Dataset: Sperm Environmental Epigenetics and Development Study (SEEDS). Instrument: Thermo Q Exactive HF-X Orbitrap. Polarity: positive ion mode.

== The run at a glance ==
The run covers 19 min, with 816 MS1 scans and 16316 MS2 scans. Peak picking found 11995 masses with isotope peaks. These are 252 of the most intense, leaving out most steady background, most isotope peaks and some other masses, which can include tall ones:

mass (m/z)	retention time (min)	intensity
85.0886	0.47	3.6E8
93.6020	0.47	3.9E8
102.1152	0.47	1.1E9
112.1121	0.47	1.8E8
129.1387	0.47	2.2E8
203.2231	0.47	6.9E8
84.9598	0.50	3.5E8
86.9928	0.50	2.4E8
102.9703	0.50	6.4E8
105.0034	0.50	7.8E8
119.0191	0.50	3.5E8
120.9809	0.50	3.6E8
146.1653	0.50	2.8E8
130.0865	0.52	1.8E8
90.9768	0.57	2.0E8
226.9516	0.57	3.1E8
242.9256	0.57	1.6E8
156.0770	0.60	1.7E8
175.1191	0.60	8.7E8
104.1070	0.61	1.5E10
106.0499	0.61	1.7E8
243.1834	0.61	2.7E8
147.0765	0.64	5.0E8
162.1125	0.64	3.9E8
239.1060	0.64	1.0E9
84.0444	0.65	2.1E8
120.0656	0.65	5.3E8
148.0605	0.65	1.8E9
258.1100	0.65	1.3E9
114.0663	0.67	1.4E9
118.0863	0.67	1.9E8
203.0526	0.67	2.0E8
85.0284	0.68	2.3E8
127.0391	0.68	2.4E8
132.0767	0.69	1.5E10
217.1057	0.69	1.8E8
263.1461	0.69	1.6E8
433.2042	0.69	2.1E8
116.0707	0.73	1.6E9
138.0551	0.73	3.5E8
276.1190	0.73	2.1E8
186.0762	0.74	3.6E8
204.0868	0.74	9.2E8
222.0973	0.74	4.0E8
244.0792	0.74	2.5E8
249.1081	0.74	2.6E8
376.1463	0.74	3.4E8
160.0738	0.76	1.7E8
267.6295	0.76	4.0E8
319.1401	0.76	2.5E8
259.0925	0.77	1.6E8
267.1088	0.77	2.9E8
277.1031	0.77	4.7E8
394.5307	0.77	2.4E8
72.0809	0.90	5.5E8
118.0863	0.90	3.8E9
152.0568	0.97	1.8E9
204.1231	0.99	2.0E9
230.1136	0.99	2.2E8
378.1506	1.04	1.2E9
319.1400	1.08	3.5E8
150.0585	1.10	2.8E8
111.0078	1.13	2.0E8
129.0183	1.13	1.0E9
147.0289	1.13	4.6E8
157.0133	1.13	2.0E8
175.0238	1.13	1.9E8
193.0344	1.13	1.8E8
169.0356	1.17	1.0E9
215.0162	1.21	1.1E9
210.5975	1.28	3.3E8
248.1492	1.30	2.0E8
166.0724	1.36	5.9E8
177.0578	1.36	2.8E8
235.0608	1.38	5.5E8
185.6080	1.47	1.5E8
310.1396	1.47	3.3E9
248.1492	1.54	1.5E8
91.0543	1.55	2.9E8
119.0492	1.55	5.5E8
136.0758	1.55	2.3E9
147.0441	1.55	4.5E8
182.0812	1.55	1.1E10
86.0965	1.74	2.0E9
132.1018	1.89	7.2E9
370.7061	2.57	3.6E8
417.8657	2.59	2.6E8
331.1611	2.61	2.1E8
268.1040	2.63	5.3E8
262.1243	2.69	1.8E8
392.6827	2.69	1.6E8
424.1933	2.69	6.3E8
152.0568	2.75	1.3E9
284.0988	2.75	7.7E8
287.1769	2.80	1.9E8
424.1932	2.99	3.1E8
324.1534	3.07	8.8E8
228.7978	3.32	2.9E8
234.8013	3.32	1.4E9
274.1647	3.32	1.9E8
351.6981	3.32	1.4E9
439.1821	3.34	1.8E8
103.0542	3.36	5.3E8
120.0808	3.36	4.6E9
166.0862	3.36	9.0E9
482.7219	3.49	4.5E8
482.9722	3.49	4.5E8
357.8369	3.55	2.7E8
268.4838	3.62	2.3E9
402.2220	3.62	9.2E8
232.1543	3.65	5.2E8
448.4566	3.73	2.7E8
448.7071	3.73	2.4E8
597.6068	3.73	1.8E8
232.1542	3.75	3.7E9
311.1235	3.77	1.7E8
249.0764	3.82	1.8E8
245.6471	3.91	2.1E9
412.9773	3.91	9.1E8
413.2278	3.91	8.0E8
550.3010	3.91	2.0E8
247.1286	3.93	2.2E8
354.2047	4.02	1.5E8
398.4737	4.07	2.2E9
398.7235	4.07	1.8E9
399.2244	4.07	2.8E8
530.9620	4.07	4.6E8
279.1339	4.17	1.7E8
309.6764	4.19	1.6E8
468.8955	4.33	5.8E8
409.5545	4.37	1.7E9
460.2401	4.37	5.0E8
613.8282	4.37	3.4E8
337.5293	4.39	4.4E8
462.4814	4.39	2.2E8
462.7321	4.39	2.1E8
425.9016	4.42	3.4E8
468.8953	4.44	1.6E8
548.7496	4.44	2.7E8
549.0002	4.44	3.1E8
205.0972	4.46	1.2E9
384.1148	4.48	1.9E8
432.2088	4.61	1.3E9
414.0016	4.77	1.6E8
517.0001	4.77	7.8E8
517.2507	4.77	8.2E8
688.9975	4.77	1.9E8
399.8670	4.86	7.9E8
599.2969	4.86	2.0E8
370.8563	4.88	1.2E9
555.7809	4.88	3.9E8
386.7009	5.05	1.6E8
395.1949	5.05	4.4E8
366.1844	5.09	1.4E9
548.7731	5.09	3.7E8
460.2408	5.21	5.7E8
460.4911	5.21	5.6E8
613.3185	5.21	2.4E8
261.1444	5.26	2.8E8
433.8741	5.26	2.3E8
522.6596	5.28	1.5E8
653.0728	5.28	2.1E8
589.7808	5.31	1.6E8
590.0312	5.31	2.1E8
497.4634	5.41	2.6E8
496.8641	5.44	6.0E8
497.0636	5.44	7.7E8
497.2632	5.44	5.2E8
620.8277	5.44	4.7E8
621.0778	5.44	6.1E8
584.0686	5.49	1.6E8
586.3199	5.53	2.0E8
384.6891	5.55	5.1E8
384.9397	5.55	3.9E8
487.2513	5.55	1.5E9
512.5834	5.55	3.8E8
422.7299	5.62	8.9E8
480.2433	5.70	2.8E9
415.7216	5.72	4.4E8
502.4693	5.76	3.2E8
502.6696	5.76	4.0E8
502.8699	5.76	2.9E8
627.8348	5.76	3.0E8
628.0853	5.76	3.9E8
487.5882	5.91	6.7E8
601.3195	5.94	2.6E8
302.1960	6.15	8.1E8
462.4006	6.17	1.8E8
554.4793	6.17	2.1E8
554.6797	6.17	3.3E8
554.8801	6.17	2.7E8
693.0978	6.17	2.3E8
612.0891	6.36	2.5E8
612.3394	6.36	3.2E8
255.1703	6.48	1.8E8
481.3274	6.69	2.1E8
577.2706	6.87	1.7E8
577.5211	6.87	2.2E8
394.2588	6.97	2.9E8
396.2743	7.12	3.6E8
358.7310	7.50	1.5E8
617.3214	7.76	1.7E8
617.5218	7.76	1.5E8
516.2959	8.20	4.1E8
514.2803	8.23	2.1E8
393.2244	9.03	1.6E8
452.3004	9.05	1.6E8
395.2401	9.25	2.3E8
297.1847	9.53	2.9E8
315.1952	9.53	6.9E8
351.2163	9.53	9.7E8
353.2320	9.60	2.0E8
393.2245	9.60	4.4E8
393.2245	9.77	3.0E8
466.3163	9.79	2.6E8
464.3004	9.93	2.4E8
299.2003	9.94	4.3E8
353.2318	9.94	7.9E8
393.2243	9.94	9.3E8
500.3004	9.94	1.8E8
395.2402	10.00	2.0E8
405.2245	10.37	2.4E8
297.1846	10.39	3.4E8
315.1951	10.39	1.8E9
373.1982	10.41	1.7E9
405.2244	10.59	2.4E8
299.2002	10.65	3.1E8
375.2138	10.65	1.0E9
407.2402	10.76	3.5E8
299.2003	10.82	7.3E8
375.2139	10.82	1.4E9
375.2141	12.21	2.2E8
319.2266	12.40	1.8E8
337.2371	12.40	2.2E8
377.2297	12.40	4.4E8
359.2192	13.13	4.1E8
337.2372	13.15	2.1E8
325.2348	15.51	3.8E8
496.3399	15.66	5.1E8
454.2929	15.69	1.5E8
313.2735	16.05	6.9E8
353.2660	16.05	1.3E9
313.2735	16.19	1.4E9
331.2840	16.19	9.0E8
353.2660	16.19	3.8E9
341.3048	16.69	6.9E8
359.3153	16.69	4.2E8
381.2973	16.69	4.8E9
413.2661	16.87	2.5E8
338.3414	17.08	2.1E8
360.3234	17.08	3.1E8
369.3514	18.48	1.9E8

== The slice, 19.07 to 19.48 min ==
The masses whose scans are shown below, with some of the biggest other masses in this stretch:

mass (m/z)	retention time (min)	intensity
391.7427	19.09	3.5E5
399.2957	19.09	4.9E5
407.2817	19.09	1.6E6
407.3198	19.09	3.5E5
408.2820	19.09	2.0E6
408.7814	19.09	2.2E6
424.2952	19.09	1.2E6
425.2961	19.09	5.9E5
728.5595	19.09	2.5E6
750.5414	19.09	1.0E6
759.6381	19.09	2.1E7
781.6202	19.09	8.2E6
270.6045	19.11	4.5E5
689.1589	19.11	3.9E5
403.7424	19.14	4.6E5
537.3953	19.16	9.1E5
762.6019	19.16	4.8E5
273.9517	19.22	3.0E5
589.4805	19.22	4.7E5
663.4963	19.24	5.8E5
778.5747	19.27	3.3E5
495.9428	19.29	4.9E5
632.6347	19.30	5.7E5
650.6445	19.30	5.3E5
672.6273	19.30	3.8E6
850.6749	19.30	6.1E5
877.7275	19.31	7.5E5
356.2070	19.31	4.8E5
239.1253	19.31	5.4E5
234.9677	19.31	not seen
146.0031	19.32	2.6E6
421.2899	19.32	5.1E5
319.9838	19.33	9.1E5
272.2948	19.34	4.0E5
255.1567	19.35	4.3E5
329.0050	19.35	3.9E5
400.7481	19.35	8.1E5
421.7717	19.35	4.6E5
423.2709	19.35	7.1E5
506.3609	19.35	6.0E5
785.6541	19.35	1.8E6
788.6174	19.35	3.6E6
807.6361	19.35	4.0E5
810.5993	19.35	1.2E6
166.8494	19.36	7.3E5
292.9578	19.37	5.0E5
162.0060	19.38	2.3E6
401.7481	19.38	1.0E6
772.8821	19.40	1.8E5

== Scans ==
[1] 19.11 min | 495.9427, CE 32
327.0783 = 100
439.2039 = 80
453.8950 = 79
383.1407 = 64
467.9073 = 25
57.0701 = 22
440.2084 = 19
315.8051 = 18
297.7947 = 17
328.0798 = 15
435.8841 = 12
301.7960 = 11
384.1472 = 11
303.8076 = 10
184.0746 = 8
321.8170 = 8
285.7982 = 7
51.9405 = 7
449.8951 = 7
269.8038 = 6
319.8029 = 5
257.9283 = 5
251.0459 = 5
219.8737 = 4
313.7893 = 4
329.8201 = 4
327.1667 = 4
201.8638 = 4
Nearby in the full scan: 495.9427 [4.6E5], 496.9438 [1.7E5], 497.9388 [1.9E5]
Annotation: Likely inorganic or metal-containing ion. This scan alone may not settle the call. Confidence 0.78.

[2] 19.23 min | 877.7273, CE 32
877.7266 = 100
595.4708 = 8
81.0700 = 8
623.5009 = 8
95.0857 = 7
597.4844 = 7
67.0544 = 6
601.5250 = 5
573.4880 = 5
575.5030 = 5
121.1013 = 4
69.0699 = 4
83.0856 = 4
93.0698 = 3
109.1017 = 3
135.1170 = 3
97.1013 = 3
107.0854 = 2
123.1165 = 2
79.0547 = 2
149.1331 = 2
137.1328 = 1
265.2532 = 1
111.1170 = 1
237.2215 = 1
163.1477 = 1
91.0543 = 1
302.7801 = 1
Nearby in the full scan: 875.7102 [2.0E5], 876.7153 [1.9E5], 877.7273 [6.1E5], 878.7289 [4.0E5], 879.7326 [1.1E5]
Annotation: Tentative composition C55H98NaO6+.
Assigned peaks: 67.0544: C5H7+; 69.0699: C5H9+; 79.0547: C6H7+; 81.0700: C6H9+; 83.0856: C6H11+; 91.0543: C7H7+; 93.0698: C7H9+; 95.0857: C7H11+; 97.1013: C7H13+; 107.0854: C8H11+; 109.1017: C8H13+; 111.1170: C8H15+; 121.1013: C9H13+; 123.1165: C9H15+; 135.1170: C10H15+; 137.1328: C10H17+; 149.1331: C11H17+; 163.1477: C12H19+; 237.2215: C16H29O+; 265.2532: C18H33O+; 597.4844: C37H66NaO4+; 623.5009: C39H68NaO4+; 877.7266: precursor

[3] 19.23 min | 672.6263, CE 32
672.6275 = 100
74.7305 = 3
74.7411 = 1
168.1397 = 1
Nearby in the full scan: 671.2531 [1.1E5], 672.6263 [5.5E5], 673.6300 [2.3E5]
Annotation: The ion is C42H83NNaO3+. This ion alone may not settle the call.

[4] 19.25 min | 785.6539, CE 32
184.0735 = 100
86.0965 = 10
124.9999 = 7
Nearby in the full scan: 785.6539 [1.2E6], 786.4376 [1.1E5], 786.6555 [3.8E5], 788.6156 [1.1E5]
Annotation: Fragments are those of a sphingomyelin. Mass fits SM 40:2;O2, C45H89N2O6P, as [M+H]+.
Assigned peaks: 86.0965: C5H12N+; 124.9999: C2H6O4P+; 184.0735: C5H15NO4P+

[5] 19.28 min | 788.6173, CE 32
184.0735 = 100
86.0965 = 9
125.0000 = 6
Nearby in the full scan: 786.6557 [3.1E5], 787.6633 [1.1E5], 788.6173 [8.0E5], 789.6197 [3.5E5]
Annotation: PC 36:1, C44H86NO8P, [M+H]+; phosphatidylcholine by its class-specific fragments.
Assigned peaks: 86.0965: C5H12N+; 125.0000: C2H6O4P+; 184.0735: C5H15NO4P+

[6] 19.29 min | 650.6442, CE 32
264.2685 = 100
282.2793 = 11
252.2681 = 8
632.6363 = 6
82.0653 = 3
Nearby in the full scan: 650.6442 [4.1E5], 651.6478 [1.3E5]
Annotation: ceramide; Cer 18:1;O2/24:0; C42H83NO3; [M+H]+.
Assigned peaks: 252.2681: C17H34N+; 264.2685: C18H34N+; 282.2793: C18H36NO+; 632.6363: C42H82NO2+

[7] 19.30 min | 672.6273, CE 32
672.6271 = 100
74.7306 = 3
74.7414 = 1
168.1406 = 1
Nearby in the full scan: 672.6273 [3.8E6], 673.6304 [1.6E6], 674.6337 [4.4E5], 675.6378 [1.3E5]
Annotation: Elutes with scan 6, and together they fit one molecule, C42H83NO3, as [M+H]+ there and [M+Na]+ here. That would make the ion C42H83NNaO3+.

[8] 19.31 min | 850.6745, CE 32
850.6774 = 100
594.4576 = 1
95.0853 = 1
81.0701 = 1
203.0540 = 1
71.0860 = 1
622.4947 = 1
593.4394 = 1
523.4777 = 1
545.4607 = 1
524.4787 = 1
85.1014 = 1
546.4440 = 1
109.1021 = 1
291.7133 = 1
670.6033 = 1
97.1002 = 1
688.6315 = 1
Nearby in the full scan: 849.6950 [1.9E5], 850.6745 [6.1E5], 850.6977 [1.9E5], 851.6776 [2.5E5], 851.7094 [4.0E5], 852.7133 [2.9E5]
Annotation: Tentative composition C48H93NNaO9+. Confidence 0.51.
Assigned peaks: 71.0860: C5H11+; 81.0701: C6H9+; 85.1014: C6H13+; 95.0853: C7H11+; 109.1021: C8H13+; 524.4787: C34H63NNaO+; 593.4394: C33H62NaO7+; 594.4576: C31H64NO9+; 850.6774: precursor

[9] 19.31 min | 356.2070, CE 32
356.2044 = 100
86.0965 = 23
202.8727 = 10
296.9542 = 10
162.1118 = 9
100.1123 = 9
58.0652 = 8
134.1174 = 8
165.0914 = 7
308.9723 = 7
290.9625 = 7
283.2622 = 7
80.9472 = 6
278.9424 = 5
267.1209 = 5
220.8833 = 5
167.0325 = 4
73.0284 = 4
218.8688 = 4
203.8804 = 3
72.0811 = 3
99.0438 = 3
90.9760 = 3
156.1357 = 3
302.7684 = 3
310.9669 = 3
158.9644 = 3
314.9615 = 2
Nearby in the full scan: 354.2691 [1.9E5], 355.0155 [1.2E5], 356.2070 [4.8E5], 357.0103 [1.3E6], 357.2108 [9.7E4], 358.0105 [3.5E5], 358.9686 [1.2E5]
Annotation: By mass alone: 165.0914 C10H13O2+, 134.1174 C6H16NO2+, 100.1123 C6H14N+, 99.0438 C5H7O2+, 86.0965 C5H12N+, 73.0284 C3H5O2+, 72.0811 C4H10N+, 58.0652 C3H8N+. No formula scored well. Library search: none.

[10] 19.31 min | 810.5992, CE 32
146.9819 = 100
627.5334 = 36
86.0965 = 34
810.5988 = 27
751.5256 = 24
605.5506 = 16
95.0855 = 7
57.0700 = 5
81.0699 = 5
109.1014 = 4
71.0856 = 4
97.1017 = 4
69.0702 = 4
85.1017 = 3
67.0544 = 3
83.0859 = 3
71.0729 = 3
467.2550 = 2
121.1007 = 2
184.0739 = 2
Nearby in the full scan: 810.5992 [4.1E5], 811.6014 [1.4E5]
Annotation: Elutes with scan 5, and the two masses fit one molecule, C44H86NO8P, as [M+H]+ there and [M+Na]+ here. From this scan alone: Losses from the precursor: C3H9N to 751.5256. By mass alone: 95.0855 C7H11+, 86.0965 C5H12N+. No formula scored well. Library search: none. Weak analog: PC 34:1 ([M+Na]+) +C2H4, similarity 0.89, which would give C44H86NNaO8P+.

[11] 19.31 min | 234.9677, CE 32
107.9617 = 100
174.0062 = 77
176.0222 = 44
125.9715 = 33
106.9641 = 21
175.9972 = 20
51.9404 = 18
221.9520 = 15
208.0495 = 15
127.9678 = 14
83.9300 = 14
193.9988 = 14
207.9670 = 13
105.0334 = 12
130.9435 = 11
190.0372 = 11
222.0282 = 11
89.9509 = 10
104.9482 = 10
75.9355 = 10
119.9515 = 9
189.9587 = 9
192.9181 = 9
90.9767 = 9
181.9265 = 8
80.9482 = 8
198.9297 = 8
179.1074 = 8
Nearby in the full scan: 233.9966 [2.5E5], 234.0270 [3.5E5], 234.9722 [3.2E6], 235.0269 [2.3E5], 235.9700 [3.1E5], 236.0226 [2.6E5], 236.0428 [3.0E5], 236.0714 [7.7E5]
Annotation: Likely inorganic or metal-containing ion. Confidence 0.80.

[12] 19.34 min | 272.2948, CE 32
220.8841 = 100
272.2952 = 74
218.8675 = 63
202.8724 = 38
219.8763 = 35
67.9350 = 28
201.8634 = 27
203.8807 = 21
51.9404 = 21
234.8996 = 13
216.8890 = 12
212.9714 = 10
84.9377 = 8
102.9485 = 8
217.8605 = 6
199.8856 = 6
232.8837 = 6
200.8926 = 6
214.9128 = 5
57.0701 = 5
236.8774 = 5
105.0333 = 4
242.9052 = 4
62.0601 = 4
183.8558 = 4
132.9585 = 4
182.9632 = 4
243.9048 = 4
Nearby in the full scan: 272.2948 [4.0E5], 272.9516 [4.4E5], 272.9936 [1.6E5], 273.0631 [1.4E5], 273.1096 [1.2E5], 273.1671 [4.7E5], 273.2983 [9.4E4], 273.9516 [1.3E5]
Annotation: Likely inorganic or metal-containing ion. Confidence 0.80. The spectrum may be mixed.

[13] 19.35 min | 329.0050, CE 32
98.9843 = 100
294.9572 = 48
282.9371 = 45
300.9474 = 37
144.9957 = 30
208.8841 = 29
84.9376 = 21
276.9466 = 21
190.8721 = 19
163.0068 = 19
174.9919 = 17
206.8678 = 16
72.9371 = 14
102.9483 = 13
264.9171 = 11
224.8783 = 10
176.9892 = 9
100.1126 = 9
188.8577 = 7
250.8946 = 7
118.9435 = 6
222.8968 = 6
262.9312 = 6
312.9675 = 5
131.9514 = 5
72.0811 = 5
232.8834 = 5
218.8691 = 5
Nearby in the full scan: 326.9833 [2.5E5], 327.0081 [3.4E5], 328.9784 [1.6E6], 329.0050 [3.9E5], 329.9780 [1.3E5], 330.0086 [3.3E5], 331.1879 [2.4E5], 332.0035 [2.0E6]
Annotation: Likely inorganic or metal-containing ion. Confidence 0.80. The spectrum may be mixed.

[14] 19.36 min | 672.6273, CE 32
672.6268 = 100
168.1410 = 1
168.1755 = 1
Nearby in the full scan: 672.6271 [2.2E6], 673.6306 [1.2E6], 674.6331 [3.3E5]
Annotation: Comes out with scan 6, and together they fit one molecule, C42H83NO3, as [M+H]+ there and [M+Na]+ here. The ion is then C42H83NNaO3+.

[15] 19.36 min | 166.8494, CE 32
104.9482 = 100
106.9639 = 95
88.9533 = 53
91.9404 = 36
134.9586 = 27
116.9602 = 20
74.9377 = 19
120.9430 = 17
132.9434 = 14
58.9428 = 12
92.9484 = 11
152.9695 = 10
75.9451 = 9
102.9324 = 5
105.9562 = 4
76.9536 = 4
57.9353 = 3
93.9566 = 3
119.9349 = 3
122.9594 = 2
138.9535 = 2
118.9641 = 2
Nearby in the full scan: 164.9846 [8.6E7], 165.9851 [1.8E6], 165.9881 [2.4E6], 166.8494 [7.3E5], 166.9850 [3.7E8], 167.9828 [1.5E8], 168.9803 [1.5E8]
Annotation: Likely inorganic or metal-containing ion. Confidence 0.80. The spectrum may be mixed.

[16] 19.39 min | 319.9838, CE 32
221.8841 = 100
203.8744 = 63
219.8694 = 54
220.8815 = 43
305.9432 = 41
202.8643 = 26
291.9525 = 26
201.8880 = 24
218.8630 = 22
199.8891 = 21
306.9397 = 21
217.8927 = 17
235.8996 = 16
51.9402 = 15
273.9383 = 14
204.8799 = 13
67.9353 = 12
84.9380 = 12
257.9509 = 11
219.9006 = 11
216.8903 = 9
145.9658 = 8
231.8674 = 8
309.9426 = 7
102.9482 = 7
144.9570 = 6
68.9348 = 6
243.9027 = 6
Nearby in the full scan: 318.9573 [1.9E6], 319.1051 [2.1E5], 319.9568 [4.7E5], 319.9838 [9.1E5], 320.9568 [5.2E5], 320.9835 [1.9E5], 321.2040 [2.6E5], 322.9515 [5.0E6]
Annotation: Likely inorganic or metal-containing ion. Confidence 0.80.

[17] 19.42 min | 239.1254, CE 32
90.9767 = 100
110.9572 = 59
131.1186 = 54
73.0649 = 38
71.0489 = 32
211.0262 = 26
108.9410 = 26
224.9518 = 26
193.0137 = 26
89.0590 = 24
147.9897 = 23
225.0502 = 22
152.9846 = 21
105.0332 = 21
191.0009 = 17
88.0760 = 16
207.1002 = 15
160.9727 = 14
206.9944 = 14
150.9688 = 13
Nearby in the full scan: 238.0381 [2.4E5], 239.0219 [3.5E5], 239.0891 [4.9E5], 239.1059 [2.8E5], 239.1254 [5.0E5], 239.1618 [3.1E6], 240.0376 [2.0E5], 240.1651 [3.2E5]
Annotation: By mass alone: 131.1186 C6H15N2O+, 88.0760 C4H10NO+, 73.0649 C4H9O+, 71.0489 C4H7O+. No formula scored well. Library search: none. The spectrum may be mixed.

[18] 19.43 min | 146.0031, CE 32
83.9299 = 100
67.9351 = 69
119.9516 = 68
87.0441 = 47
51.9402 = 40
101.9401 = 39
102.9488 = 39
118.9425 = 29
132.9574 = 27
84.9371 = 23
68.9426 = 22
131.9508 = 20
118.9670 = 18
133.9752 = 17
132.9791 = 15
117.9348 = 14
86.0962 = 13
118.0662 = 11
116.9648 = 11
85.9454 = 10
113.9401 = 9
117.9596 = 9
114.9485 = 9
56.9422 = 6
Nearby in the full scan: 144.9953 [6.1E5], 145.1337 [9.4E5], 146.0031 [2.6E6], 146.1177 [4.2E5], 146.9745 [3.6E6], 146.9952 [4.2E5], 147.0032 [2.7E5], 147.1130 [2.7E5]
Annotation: Likely inorganic or metal-containing ion. Confidence 0.80.

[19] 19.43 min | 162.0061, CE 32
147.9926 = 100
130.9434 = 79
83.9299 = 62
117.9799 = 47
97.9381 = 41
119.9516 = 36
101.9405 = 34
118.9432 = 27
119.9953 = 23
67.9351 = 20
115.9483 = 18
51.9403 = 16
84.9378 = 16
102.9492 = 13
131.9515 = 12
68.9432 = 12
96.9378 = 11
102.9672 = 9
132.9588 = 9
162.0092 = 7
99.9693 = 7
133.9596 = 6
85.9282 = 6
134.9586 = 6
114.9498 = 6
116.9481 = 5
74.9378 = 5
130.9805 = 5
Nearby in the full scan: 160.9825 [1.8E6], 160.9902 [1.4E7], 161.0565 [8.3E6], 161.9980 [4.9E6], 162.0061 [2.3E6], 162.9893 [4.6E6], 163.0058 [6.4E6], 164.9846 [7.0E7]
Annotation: Likely inorganic or metal-containing ion. Confidence 0.80. The spectrum may be mixed.

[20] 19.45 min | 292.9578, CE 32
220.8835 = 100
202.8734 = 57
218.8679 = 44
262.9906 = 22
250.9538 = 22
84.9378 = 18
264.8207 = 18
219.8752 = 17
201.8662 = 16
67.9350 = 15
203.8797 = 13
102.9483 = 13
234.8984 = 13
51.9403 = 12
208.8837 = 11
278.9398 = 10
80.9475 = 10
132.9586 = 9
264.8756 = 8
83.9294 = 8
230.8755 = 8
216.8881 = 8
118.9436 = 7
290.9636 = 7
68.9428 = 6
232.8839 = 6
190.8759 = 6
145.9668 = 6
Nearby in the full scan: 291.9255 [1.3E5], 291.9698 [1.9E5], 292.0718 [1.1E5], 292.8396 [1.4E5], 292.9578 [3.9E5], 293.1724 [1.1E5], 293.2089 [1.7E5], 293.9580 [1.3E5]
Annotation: Likely inorganic or metal-containing ion. Confidence 0.80. The spectrum may be mixed.

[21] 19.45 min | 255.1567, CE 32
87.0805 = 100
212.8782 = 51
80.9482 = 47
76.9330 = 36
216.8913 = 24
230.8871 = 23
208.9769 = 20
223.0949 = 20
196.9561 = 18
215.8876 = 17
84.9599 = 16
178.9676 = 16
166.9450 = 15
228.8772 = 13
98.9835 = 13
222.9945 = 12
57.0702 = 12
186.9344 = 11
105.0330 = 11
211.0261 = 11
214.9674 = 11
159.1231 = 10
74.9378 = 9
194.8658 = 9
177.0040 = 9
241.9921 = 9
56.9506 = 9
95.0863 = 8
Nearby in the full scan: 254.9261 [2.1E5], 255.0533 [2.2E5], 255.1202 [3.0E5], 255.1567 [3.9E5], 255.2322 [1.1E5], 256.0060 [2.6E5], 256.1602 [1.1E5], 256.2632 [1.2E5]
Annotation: By mass alone: 87.0805 C5H11O+, 57.0702 C4H9+. No formula scored well. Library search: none. The spectrum may be mixed.

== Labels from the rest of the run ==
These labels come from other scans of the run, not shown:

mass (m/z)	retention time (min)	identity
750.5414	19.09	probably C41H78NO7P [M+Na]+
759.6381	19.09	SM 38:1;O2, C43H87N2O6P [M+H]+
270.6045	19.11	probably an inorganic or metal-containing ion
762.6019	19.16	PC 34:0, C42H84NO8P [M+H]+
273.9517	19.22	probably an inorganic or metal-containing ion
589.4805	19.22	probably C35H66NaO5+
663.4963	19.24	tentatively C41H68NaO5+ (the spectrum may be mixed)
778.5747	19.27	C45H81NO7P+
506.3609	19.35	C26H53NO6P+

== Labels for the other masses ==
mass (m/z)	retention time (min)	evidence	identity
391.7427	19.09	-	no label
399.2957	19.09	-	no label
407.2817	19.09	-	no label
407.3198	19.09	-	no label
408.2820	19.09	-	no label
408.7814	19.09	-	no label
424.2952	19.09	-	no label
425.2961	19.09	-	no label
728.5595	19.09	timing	probably [M+H]+ of the molecule that gives 750.5414 (C41H78NO7P)
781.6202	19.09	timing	probably [M+Na]+ of the molecule that gives 759.6381 (SM 38:1;O2)
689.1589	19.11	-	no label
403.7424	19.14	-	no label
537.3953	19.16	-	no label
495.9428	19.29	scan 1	probably an inorganic or metal-containing ion
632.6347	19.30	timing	probably [M+H-H2O]+ of the molecule that gives 650.6445 (Cer 18:1;O2/24:0)
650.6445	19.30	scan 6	Cer 18:1;O2/24:0, C42H83NO3 [M+H]+
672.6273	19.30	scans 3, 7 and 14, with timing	probably [M+Na]+ of the molecule that gives 650.6445 (Cer 18:1;O2/24:0)
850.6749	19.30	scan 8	tentatively C48H93NNaO9+
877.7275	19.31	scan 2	tentatively C55H98NaO6+
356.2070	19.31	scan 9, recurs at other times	no label (perhaps background, or a peak's tail)
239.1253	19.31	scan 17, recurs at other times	no label (perhaps background, or a peak's tail)
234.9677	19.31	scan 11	probably an inorganic or metal-containing ion (not in the survey scan, so doubtful)
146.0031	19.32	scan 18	probably an inorganic or metal-containing ion
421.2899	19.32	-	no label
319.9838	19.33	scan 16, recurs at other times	probably an inorganic or metal-containing ion (perhaps background, or a peak's tail)
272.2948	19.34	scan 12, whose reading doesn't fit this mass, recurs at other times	no label (perhaps background, or a peak's tail)
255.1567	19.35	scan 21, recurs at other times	no label (perhaps background, or a peak's tail)
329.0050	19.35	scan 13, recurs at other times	probably an inorganic or metal-containing ion (perhaps background, or a peak's tail)
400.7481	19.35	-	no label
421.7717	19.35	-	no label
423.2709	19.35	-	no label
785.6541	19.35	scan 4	SM 40:2;O2, C45H89N2O6P [M+H]+
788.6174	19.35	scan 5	PC 36:1, C44H86NO8P [M+H]+
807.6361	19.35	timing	probably [M+Na]+ of the molecule that gives 785.6541 (SM 40:2;O2)
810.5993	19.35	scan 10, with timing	probably [M+Na]+ of the molecule that gives 788.6174 (PC 36:1)
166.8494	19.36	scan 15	probably an inorganic or metal-containing ion
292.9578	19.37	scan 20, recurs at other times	probably an inorganic or metal-containing ion (perhaps background, or a peak's tail)
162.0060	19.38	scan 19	probably an inorganic or metal-containing ion
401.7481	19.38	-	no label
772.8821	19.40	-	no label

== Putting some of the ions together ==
- At 19.09 min, 2 masses probably come from one molecule, SM 38:1;O2 (C43H87N2O6P): 759.6381 [M+H]+ and 781.6202 [M+Na]+.
- At 19.09 min, 2 masses probably come from one molecule, C41H78NO7P: 750.5414 [M+Na]+ and 728.5595 [M+H]+.
- At 19.30 min, 3 masses probably come from one molecule, Cer 18:1;O2/24:0 (C42H83NO3): 650.6445 [M+H]+, 672.6273 [M+Na]+ and 632.6347 [M+H-H2O]+.
- At 19.35 min, 2 masses probably come from one molecule, PC 36:1 (C44H86NO8P): 788.6174 [M+H]+ and 810.5993 [M+Na]+.
- At 19.35 min, 2 masses probably come from one molecule, SM 40:2;O2 (C45H89N2O6P): 785.6541 [M+H]+ and 807.6361 [M+Na]+.